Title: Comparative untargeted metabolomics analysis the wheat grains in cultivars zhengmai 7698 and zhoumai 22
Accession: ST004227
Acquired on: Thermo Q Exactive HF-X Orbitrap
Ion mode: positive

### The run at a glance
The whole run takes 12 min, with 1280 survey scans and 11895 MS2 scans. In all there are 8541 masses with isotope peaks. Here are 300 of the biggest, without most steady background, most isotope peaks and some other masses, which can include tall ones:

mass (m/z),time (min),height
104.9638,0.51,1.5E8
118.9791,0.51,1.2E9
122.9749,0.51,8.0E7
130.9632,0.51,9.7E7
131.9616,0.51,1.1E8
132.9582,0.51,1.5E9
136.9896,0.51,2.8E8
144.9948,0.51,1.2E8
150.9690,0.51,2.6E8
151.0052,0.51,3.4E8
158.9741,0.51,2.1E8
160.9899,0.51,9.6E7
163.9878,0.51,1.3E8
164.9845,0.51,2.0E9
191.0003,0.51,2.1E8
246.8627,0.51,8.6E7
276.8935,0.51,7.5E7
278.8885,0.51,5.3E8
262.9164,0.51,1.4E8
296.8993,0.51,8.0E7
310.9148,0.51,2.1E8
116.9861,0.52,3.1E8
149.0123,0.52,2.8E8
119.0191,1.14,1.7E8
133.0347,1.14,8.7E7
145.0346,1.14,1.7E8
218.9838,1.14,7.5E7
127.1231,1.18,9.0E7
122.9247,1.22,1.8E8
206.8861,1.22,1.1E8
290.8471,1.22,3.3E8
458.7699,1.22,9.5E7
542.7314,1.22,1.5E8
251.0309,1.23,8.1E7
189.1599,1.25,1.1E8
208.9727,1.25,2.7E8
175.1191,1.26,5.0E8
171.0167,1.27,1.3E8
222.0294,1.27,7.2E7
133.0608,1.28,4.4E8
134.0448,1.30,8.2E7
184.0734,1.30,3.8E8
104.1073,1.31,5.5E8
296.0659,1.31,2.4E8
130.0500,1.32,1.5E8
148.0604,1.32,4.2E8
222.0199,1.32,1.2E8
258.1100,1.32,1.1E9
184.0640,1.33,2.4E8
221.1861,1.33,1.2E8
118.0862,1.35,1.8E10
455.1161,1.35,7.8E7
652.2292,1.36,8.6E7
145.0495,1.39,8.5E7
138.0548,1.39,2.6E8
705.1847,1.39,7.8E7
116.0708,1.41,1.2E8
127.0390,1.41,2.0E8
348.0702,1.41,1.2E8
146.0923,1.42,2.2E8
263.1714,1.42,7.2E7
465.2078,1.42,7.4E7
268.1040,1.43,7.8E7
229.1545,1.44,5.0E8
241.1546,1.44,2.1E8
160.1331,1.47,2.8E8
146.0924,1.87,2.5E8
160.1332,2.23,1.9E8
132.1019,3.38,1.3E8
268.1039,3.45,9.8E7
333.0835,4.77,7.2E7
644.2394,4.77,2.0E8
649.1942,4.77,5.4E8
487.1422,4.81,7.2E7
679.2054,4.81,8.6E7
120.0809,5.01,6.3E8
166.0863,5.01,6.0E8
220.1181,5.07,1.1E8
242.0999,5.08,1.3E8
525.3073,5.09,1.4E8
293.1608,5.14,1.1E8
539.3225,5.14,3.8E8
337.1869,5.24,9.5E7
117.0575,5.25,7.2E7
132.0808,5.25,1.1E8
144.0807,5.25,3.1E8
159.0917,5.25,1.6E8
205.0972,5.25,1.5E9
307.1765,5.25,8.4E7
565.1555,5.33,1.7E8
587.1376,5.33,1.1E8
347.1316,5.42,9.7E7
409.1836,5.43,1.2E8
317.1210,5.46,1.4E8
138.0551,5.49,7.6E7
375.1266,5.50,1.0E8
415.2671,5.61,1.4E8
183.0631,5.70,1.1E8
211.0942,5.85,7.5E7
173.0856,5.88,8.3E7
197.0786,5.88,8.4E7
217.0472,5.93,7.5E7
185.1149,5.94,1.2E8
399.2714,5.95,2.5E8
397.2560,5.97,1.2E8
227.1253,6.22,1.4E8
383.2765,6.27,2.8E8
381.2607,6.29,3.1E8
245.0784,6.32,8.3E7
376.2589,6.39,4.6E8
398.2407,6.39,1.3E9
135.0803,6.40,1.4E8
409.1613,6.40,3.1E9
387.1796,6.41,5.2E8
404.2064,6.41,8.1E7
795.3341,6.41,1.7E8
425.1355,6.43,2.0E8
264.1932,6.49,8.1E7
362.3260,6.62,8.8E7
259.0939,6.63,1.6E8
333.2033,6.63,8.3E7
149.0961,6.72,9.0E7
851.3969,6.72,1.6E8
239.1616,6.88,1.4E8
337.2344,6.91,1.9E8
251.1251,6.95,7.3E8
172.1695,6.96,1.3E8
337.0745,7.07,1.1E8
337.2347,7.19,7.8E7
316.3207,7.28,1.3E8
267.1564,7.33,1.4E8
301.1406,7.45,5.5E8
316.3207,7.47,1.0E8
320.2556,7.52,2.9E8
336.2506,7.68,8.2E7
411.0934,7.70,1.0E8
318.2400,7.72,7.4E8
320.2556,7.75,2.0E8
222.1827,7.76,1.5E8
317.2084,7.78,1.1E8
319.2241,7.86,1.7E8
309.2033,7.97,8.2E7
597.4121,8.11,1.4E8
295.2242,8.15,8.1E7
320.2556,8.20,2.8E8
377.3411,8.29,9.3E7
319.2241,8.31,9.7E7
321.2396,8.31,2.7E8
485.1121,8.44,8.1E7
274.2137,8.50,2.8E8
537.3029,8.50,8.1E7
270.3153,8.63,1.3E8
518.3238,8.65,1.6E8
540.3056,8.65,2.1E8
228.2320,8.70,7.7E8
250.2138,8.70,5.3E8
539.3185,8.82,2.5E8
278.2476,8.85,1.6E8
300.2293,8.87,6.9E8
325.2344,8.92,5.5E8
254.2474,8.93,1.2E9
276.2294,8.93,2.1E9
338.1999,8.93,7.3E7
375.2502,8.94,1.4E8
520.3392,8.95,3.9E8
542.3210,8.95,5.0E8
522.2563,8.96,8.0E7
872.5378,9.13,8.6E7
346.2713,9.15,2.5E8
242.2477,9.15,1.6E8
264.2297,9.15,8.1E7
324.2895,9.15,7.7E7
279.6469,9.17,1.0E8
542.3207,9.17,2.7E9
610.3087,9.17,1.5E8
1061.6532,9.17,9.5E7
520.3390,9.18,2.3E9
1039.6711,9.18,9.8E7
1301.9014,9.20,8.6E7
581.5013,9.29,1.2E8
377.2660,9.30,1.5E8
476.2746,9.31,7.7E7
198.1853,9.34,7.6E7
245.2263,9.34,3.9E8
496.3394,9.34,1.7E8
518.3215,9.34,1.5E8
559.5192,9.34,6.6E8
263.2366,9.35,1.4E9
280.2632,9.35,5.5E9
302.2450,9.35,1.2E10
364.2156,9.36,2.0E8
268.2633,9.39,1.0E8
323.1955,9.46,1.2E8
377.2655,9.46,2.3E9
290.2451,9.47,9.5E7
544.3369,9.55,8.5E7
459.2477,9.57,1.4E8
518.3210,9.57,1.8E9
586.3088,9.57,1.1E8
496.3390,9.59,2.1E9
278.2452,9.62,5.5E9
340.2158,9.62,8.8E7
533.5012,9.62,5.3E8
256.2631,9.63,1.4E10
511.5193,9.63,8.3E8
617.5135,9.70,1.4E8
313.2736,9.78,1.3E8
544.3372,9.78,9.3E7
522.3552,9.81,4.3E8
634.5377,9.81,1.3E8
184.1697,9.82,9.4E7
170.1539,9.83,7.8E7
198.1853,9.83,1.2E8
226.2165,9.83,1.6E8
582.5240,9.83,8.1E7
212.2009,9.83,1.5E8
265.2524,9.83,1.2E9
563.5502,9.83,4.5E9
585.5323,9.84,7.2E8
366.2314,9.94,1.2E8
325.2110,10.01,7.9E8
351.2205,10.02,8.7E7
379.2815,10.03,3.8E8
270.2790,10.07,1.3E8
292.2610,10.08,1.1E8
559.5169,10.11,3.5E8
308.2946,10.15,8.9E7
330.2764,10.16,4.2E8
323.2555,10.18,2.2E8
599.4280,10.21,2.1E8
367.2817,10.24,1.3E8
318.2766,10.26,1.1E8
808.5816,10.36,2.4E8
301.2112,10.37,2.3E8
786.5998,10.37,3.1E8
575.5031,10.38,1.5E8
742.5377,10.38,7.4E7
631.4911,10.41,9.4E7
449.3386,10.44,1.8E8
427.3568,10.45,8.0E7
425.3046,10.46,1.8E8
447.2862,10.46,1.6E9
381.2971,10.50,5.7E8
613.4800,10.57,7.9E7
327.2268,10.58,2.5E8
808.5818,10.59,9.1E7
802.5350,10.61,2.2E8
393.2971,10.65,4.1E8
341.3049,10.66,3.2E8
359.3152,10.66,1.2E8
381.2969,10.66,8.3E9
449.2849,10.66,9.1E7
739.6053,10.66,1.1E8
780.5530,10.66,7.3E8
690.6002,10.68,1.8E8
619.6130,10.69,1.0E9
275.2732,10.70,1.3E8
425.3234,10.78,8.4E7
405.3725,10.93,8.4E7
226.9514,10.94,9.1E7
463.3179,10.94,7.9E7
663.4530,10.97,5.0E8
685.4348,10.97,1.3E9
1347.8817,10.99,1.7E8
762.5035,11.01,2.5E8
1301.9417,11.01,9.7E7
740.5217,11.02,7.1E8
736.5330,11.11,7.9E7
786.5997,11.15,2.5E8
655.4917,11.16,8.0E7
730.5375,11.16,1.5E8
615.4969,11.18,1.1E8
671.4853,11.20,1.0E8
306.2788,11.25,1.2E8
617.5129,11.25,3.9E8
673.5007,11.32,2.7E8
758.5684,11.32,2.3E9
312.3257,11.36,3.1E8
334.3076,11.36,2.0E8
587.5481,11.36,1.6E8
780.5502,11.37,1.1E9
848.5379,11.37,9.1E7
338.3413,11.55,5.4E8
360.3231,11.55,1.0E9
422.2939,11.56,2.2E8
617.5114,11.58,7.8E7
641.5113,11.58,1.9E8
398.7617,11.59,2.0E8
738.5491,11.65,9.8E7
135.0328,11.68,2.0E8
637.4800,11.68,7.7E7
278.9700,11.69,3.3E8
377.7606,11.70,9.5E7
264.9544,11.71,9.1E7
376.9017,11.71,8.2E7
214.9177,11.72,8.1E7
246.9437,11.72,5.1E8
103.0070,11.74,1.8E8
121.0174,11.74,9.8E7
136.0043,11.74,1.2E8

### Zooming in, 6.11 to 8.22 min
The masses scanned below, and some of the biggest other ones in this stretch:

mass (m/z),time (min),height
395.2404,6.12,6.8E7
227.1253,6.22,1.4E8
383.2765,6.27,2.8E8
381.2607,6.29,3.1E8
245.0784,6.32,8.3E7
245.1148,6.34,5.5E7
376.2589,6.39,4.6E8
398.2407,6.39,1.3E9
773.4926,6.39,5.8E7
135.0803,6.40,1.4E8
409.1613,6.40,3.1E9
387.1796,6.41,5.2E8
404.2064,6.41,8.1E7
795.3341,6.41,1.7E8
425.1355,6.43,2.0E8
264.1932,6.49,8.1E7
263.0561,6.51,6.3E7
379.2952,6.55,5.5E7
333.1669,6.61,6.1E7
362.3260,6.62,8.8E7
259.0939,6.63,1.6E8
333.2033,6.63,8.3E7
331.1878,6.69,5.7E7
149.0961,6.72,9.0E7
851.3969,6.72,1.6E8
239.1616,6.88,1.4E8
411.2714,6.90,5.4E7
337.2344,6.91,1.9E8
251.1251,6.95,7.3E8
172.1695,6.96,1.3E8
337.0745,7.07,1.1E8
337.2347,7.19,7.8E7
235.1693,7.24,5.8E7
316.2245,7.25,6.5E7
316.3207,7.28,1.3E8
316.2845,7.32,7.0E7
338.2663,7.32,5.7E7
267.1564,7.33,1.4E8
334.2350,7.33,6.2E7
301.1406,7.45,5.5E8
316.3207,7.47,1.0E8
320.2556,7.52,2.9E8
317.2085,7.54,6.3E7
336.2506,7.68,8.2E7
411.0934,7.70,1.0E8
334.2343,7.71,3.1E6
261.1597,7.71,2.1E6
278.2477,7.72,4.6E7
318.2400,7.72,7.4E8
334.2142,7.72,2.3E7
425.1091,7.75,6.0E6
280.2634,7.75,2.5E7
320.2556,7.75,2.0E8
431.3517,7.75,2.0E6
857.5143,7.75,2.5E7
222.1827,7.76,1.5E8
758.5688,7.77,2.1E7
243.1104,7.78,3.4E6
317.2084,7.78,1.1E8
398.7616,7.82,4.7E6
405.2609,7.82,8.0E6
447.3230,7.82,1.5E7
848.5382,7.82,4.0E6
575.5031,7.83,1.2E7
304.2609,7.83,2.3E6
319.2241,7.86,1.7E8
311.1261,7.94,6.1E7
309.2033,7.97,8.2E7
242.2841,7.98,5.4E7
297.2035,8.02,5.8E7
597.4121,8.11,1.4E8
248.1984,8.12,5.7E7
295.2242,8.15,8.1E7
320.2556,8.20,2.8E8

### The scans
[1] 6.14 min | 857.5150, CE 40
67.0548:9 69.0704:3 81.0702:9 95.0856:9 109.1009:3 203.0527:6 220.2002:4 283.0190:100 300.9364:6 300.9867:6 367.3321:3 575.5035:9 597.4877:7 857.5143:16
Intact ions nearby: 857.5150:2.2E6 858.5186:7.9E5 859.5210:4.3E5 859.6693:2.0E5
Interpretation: Ion C43H79NaO13P+, likely [M+Na]+ of C43H79O13P; structure open.
Annotated peaks:
67.0548 C5H7+
81.0702 C6H9+
95.0856 C7H11+
203.0527 C6H12NaO6+
283.0190 C6H13NaO9P+
857.5143 C43H79NaO13P+ precursor

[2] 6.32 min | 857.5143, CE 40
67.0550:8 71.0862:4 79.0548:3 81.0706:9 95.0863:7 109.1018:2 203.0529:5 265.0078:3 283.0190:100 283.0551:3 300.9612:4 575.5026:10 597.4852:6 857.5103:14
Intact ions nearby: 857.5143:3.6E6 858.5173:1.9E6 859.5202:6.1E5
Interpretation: Ion C43H79NaO13P+, likely [M+Na]+ of C43H79O13P; structure open.
Annotated peaks:
67.0550 C5H7+
81.0706 C6H9+
95.0863 C7H11+
203.0529 C6H12NaO6+
283.0190 C6H13NaO9P+
857.5103 C43H79NaO13P+ precursor

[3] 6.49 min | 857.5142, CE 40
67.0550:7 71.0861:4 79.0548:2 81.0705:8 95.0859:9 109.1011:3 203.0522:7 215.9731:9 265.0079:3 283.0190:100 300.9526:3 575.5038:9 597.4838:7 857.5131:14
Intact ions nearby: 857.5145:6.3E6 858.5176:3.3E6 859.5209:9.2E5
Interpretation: Ion C43H79NaO13P+, likely [M+Na]+ of C43H79O13P; structure open.
Annotated peaks:
67.0550 C5H7+
81.0705 C6H9+
95.0859 C7H11+
203.0522 C6H12NaO6+
283.0190 C6H13NaO9P+
857.5131 C43H79NaO13P+ precursor

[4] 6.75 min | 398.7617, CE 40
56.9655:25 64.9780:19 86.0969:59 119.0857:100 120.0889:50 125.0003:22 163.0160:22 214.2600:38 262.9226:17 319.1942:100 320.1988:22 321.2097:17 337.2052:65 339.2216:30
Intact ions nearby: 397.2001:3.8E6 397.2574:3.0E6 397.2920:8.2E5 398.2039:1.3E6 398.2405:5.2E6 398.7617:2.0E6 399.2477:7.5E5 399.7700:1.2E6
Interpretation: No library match. No formula scored well. Fragments with one fitting formula: 119.0857 C9H11+, 86.0969 C5H12N+. The spectrum may be mixed.

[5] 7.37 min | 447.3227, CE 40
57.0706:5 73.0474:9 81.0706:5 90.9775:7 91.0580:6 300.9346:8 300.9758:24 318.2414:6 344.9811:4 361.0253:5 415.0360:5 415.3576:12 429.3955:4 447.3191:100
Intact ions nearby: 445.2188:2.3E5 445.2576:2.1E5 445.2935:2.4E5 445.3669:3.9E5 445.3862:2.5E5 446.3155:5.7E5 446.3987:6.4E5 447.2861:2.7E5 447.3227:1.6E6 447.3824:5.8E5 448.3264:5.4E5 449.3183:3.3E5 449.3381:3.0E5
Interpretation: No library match. No formula scored well. Fragments with one fitting formula: 81.0706 C6H9+, 57.0706 C4H9+.

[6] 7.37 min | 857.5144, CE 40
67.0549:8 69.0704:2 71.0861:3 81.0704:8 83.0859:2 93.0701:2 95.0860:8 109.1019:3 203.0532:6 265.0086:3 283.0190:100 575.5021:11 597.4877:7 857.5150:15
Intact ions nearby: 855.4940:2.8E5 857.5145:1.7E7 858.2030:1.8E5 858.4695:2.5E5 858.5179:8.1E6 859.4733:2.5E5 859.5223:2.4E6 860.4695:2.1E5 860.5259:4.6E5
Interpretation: Ion C43H79NaO13P+, likely [M+Na]+ of C43H79O13P; structure open.
Annotated peaks:
67.0549 C5H7+
81.0704 C6H9+
95.0860 C7H11+
203.0532 C6H12NaO6+
283.0190 C6H13NaO9P+
857.5150 C43H79NaO13P+ precursor

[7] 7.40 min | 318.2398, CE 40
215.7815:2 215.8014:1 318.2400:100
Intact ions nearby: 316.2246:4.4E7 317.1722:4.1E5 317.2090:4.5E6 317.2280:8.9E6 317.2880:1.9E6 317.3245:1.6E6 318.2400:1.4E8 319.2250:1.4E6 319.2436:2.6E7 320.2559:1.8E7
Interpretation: Ion formula probably C18H33NNaO2+. Another ion of the same compound would help confirm this.

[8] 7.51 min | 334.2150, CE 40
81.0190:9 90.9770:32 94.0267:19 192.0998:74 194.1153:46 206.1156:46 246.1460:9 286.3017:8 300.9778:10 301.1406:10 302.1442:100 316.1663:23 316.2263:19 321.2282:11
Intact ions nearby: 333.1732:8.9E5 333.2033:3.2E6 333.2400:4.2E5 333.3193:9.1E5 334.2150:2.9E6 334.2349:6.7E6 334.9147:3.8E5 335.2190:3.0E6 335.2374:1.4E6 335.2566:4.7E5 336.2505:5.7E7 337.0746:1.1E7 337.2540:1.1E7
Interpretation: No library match. No formula scored well. The spectrum may be mixed.

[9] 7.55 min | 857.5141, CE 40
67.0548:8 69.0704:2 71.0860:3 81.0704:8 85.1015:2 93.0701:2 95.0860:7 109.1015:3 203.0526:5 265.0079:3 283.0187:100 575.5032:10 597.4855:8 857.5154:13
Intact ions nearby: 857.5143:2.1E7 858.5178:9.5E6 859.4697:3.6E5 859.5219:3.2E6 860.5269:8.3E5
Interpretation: Ion C43H79NaO13P+, likely [M+Na]+ of C43H79O13P; structure open.
Annotated peaks:
67.0548 C5H7+
81.0704 C6H9+
95.0860 C7H11+
203.0526 C6H12NaO6+
283.0187 C6H13NaO9P+
857.5154 C43H79NaO13P+ precursor

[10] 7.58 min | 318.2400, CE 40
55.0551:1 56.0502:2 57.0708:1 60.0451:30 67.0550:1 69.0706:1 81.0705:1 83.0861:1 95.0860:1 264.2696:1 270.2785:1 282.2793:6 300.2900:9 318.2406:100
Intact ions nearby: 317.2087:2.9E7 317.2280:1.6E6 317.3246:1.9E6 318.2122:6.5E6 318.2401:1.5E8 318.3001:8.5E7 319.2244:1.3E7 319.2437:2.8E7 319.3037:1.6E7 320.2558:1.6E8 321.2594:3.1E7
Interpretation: The ion is C18H33NNaO2+. Another ion of the same compound would help confirm this.
Annotated peaks:
55.0551 C4H7+
56.0502 C3H6N+
60.0451 C2H6NO+
95.0860 C7H11+
318.2406 C18H33NNaO2+ precursor

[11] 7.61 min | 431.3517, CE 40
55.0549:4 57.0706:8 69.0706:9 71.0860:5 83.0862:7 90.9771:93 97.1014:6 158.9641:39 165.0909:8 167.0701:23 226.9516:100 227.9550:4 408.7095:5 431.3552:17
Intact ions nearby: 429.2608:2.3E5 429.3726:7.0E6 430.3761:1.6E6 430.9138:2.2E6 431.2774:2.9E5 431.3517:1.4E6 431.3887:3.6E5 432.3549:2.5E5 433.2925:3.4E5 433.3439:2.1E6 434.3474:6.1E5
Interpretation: Ion formula probably C28H47O3+. This spectrum alone may not be enough to confirm it. Some main peaks are unassigned, so the spectrum may be mixed. The spectrum may be mixed.

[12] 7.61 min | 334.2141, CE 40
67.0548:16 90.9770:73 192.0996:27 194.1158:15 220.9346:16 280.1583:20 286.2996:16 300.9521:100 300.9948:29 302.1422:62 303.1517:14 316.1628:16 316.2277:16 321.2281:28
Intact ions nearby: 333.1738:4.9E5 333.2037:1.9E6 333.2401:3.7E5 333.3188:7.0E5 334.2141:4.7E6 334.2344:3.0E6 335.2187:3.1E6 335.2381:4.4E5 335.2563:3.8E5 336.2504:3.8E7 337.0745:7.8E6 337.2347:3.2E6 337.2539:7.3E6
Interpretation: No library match. No formula scored well. Fragments with one fitting formula: 67.0548 C5H7+.

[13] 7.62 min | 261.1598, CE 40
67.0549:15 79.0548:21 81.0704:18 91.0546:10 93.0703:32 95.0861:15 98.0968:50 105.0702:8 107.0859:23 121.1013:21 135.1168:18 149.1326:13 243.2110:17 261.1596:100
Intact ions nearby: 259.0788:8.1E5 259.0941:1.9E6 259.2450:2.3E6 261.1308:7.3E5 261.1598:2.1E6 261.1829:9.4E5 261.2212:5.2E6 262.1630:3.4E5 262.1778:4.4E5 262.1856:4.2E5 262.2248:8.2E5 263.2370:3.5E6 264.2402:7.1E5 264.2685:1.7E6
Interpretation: Ion C15H21N2O2+, likely [M+H]+ of C15H20N2O2; structure open. The spectrum may be mixed.
Annotated peaks:
67.0549 C5H7+
79.0548 C6H7+
81.0704 C6H9+
91.0546 C7H7+
93.0703 C7H9+
95.0861 C7H11+
98.0968 C6H12N+
105.0702 C8H9+
107.0859 C8H11+
121.1013 C9H13+
135.1168 C10H15+
149.1326 C11H17+
261.1596 C15H21N2O2+ precursor

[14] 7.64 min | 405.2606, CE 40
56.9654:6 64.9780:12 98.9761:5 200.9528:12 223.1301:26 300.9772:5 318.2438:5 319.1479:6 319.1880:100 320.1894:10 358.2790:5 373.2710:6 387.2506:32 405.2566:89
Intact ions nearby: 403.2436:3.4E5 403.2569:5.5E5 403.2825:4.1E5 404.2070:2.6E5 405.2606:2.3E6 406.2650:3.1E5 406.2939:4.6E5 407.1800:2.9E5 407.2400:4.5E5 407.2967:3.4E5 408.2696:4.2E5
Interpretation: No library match. Tentative formulas, best first: C19H37N2O7+ 0.60. Top candidate: [M+H]+ of C19H36N2O7. If C19H37N2O7+: assigned product ions: 387.2506 C19H35N2O6+, 319.1880 C14H27N2O6+, 223.1301 C8H19N2O5+. Neutral losses: H2O to 387.2506.

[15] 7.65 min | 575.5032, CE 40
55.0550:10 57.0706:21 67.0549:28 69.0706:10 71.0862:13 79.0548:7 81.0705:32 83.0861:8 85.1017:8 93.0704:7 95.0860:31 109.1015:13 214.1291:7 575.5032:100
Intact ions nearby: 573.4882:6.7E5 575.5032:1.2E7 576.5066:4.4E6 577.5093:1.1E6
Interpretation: Ion C37H67O4+, likely [M+H-H2O]+ of C37H68O5; structure open.
Annotated peaks:
55.0550 C4H7+
57.0706 C4H9+
67.0549 C5H7+
69.0706 C5H9+
71.0862 C5H11+
79.0548 C6H7+
81.0705 C6H9+
83.0861 C6H11+
85.1017 C6H13+
93.0704 C7H9+
95.0860 C7H11+
109.1015 C8H13+
575.5032 C37H67O4+ precursor

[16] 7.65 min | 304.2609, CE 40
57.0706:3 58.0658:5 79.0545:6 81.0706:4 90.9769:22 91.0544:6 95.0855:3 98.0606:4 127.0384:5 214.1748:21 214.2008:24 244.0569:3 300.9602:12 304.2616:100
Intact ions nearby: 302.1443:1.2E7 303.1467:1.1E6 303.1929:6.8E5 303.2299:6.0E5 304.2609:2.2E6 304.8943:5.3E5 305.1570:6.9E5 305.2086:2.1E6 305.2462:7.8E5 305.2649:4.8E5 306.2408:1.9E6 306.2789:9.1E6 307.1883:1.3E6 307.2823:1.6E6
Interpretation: The ion is C18H35NNaO+. Another ion of the same compound would help confirm this.

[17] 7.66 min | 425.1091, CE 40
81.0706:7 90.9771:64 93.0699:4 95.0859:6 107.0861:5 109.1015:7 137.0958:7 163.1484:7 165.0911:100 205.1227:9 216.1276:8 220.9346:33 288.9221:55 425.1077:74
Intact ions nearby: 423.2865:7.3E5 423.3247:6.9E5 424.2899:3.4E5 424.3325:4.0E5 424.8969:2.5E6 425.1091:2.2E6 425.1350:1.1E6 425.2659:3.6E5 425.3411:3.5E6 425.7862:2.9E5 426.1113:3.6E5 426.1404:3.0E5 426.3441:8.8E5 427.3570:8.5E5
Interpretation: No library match. No formula scored well. Fragments with one fitting formula: 163.1484 C12H19+, 109.1015 C8H13+, 95.0859 C7H11+, 81.0706 C6H9+. The spectrum may be mixed.

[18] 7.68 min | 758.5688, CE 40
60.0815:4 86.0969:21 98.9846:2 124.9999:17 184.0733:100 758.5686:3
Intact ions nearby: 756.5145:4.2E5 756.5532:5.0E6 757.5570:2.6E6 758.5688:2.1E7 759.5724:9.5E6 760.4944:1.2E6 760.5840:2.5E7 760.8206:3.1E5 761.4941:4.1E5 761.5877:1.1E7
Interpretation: PC 34:2, C42H80NO8P, [M+H]+; phosphatidylcholine by its class-specific fragments.
Annotated peaks:
86.0969 C5H12N+
124.9999 C2H6O4P+
184.0733 C5H15NO4P+
758.5686 C42H81NO8P+ precursor

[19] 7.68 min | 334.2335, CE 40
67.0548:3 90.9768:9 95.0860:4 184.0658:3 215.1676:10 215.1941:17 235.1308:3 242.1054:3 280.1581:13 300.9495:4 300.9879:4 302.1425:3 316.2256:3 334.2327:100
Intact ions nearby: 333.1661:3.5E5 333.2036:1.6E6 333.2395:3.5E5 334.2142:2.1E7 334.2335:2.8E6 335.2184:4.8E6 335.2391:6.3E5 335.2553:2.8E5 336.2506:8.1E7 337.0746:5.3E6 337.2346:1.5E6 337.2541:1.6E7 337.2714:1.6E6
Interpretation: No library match. No formula scored well. Fragments with one fitting formula: 95.0860 C7H11+, 67.0548 C5H7+. The spectrum may be mixed.

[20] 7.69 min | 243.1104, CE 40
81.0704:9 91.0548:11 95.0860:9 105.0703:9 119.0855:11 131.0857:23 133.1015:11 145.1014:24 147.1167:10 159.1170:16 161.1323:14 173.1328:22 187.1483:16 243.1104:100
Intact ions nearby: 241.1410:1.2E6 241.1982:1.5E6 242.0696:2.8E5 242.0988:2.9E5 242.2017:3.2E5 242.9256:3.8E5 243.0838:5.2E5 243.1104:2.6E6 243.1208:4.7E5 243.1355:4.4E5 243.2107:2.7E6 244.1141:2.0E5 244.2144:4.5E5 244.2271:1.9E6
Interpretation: [M+Na]+ of C12H16N2O2; best candidate, uncertain: O=c1cccc2n1CC1CC2CN(CO)C1. Another ion of the same compound would help confirm this. The spectrum may be mixed.
Annotated peaks:
81.0704 C6H9+
91.0548 C7H7+
95.0860 C7H11+
105.0703 C8H9+
119.0855 C9H11+
131.0857 C10H11+
133.1015 C10H13+
145.1014 C11H13+ (CH3N2NaO2 lost)
147.1167 C11H15+ (CHN2NaO2 lost)
159.1170 C12H15+ (HN2NaO2 lost)
243.1104 C12H16N2NaO2+ precursor

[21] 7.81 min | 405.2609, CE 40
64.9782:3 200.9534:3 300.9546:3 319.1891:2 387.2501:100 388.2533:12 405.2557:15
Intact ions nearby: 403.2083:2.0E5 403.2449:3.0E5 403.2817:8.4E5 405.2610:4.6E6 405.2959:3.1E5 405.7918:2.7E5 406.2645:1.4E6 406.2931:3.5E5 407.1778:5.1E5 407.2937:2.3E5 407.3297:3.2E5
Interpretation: Ion C22H38NaO5+, likely [M+Na]+ of C22H38O5; structure open.
Annotated peaks:
387.2501 C22H36NaO4+ (H2O lost)

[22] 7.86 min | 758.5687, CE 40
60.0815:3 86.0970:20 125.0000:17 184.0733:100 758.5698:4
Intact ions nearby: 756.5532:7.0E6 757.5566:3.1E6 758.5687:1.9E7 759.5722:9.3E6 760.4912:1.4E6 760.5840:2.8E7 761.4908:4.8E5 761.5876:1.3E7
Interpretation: Level 3: PC 34:2 | C42H80NO8P | [M+H]+.
Annotated peaks:
86.0970 C5H12N+
125.0000 C2H6O4P+
184.0733 C5H15NO4P+
758.5698 C42H81NO8P+ precursor

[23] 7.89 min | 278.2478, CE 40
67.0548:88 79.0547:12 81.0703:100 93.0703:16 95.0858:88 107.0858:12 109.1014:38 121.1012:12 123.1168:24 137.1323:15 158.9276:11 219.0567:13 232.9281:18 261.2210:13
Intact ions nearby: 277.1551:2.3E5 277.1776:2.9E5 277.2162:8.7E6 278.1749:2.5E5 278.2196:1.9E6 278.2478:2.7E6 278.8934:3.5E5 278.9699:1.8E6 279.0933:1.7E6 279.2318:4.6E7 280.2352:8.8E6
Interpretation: The ion is C18H32NO+.
Annotated peaks:
67.0548 C5H7+
79.0547 C6H7+
81.0703 C6H9+
93.0703 C7H9+
95.0858 C7H11+
107.0858 C8H11+
109.1014 C8H13+
121.1012 C9H13+
123.1168 C9H15+
137.1323 C10H17+
261.2210 C18H29O+ (NH3 lost)

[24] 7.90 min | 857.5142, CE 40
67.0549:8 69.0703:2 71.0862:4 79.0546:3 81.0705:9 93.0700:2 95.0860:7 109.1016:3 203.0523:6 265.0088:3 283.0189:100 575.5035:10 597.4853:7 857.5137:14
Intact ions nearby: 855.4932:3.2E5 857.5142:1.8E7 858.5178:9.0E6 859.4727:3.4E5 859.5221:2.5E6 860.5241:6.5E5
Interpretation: Ion C43H79NaO13P+, likely [M+Na]+ of C43H79O13P; structure open.
Annotated peaks:
67.0549 C5H7+
81.0705 C6H9+
95.0860 C7H11+
203.0523 C6H12NaO6+
283.0189 C6H13NaO9P+
857.5137 C43H79NaO13P+ precursor

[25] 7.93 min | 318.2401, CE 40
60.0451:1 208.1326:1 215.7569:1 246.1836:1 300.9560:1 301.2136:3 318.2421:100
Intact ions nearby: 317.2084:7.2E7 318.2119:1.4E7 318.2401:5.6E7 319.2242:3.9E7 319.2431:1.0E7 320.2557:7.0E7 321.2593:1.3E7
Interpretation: The ion is C18H33NNaO2+. Another ion of the same compound would help confirm this.
Annotated peaks:
60.0451 C2H6NO+
246.1836 C14H25NNaO+ (C4H8O lost)
301.2136 C18H30NaO2+ (NH3 lost)
318.2421 C18H33NNaO2+ precursor

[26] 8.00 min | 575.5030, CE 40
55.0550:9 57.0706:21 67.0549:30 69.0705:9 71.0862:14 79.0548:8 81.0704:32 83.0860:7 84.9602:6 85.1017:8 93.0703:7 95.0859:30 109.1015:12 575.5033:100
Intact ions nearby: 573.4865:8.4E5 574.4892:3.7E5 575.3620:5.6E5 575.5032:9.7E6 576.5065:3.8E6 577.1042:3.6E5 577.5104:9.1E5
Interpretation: Ion C37H67O4+, likely [M+H-H2O]+ of C37H68O5; structure open. Likely class: Glycerolipids.
Annotated peaks:
55.0550 C4H7+
57.0706 C4H9+
67.0549 C5H7+
69.0705 C5H9+
71.0862 C5H11+
79.0548 C6H7+
81.0704 C6H9+
83.0860 C6H11+
85.1017 C6H13+
93.0703 C7H9+
95.0859 C7H11+
109.1015 C8H13+
575.5033 C37H67O4+ precursor

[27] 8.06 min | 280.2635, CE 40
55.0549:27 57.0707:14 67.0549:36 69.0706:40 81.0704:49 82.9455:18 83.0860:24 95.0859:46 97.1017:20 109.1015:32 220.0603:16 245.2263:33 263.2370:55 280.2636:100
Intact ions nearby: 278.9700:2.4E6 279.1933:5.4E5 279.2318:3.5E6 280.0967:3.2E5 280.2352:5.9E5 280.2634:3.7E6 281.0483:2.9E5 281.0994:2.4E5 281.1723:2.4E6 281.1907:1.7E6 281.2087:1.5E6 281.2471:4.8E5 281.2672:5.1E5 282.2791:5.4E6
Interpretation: The ion is C18H34NO+.
Annotated peaks:
55.0549 C4H7+
57.0707 C4H9+
67.0549 C5H7+
69.0706 C5H9+
81.0704 C6H9+
83.0860 C6H11+
95.0859 C7H11+
97.1017 C7H13+
109.1015 C8H13+
245.2263 C18H29+ (H2O + NH3 lost)
263.2370 C18H31O+ (NH3 lost)
280.2636 C18H34NO+ precursor

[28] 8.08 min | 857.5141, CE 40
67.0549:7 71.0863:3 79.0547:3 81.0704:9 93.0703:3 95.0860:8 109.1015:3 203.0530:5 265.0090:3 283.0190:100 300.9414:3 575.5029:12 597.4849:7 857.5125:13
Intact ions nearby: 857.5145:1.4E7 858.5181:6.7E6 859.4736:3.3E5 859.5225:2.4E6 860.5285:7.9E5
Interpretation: Ion C43H79NaO13P+, likely [M+Na]+ of C43H79O13P; structure open.
Annotated peaks:
67.0549 C5H7+
81.0704 C6H9+
95.0860 C7H11+
203.0530 C6H12NaO6+
283.0190 C6H13NaO9P+
857.5125 C43H79NaO13P+ precursor

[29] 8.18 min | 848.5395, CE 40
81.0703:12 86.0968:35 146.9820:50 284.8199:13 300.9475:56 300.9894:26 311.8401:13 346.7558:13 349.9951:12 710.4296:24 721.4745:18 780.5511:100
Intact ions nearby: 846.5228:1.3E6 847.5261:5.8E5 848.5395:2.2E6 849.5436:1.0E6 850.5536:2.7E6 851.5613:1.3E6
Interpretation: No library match. No formula scored well. Fragments with one fitting formula: 86.0968 C5H12N+, 81.0703 C6H9+.

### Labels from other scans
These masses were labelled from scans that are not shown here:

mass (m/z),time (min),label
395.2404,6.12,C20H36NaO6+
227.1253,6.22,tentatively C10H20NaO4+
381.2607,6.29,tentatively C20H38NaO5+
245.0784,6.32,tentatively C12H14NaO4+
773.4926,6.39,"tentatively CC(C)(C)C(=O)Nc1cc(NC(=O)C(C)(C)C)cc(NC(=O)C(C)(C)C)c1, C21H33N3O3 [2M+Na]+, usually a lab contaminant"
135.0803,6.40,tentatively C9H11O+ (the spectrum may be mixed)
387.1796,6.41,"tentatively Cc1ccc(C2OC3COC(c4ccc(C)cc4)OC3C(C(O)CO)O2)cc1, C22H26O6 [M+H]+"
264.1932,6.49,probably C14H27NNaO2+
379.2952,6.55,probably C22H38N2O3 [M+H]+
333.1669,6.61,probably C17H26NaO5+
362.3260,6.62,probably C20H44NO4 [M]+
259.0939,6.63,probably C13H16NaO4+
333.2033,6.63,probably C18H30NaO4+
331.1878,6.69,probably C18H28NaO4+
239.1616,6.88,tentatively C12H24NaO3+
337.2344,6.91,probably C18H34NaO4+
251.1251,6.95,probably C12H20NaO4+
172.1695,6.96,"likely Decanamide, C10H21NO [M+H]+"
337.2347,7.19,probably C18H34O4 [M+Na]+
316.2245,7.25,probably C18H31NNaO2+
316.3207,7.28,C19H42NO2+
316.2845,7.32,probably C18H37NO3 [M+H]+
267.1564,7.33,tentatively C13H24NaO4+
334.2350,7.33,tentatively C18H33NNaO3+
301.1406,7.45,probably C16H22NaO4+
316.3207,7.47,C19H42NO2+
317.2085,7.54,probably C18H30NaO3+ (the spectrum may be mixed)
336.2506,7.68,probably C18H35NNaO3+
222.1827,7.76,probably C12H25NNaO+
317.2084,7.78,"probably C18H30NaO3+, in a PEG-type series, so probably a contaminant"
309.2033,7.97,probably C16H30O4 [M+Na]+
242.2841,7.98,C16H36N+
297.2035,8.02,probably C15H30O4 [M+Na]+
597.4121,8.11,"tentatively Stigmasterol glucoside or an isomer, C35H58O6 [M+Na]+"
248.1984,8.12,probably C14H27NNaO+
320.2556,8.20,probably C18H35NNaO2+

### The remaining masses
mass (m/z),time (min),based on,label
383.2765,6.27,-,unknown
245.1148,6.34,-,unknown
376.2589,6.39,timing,"probably [M+H]+ of the molecule that gives 773.4926 (C21H33N3O3), usually a lab contaminant"
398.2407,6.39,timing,"probably [M+Na]+ of the molecule that gives 773.4926 (C21H33N3O3), usually a lab contaminant"
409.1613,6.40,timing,probably [M+Na]+ of the molecule that gives 387.1796 (C22H26O6)
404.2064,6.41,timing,probably [M+NH4]+ of the molecule that gives 387.1796 (C22H26O6)
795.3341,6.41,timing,probably [2M+Na]+ of the molecule that gives 387.1796 (C22H26O6)
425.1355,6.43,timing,probably [M+K]+ of the molecule that gives 387.1796 (C22H26O6)
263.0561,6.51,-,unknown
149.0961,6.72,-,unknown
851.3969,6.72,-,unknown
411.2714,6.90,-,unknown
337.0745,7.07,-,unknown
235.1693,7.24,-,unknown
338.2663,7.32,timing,probably [M+Na]+ of the molecule that gives 316.2845 (C18H37NO3)
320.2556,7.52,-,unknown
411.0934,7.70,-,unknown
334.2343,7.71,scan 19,unknown
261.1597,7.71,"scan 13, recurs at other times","probably C15H20N2O2 [M+H]+ (the spectrum may be mixed) (perhaps background, or a peak's tail)"
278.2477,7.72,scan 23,C18H32NO+
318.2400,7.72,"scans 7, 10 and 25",tentatively C18H33NNaO2+
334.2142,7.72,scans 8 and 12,unknown
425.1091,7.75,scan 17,unknown
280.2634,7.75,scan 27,C18H34NO+
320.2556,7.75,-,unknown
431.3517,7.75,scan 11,tentatively C28H47O3+ (the spectrum may be mixed)
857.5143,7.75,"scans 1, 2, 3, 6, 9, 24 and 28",probably C43H79O13P [M+Na]+
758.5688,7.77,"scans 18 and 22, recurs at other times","PC 34:2, C42H80NO8P [M+H]+ (perhaps background, or a peak's tail)"
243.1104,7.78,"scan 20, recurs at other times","tentatively O=c1cccc2n1CC1CC2CN(CO)C1, C12H16N2O2 [M+Na]+ (the spectrum may be mixed) (perhaps background, or a peak's tail)"
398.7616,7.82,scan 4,unknown
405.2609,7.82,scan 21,probably C22H38O5 [M+Na]+
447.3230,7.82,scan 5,unknown
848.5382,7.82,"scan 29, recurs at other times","unknown (perhaps background, or a peak's tail)"
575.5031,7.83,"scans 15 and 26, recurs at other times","probably C37H68O5 [M+H-H2O]+ (perhaps background, or a peak's tail)"
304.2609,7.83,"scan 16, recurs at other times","probably C18H35NNaO+ (perhaps background, or a peak's tail)"
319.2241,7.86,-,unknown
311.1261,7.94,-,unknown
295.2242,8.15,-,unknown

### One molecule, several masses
- At 6.39 min, 3 masses probably come from one molecule, tentatively CC(C)(C)C(=O)Nc1cc(NC(=O)C(C)(C)C)cc(NC(=O)C(C)(C)C)c1 (C21H33N3O3), usually a lab contaminant: 773.4926 [2M+Na]+, 376.2589 [M+H]+ and 398.2407 [M+Na]+.
- At 6.41 min, 5 masses probably come from one molecule, tentatively Cc1ccc(C2OC3COC(c4ccc(C)cc4)OC3C(C(O)CO)O2)cc1 (C22H26O6): 387.1796 [M+H]+, 409.1613 [M+Na]+, 404.2064 [M+NH4]+, 425.1355 [M+K]+ and 795.3341 [2M+Na]+.
- At 7.32 min, 2 masses probably come from one molecule, C18H37NO3: 316.2845 [M+H]+ and 338.2663 [M+Na]+.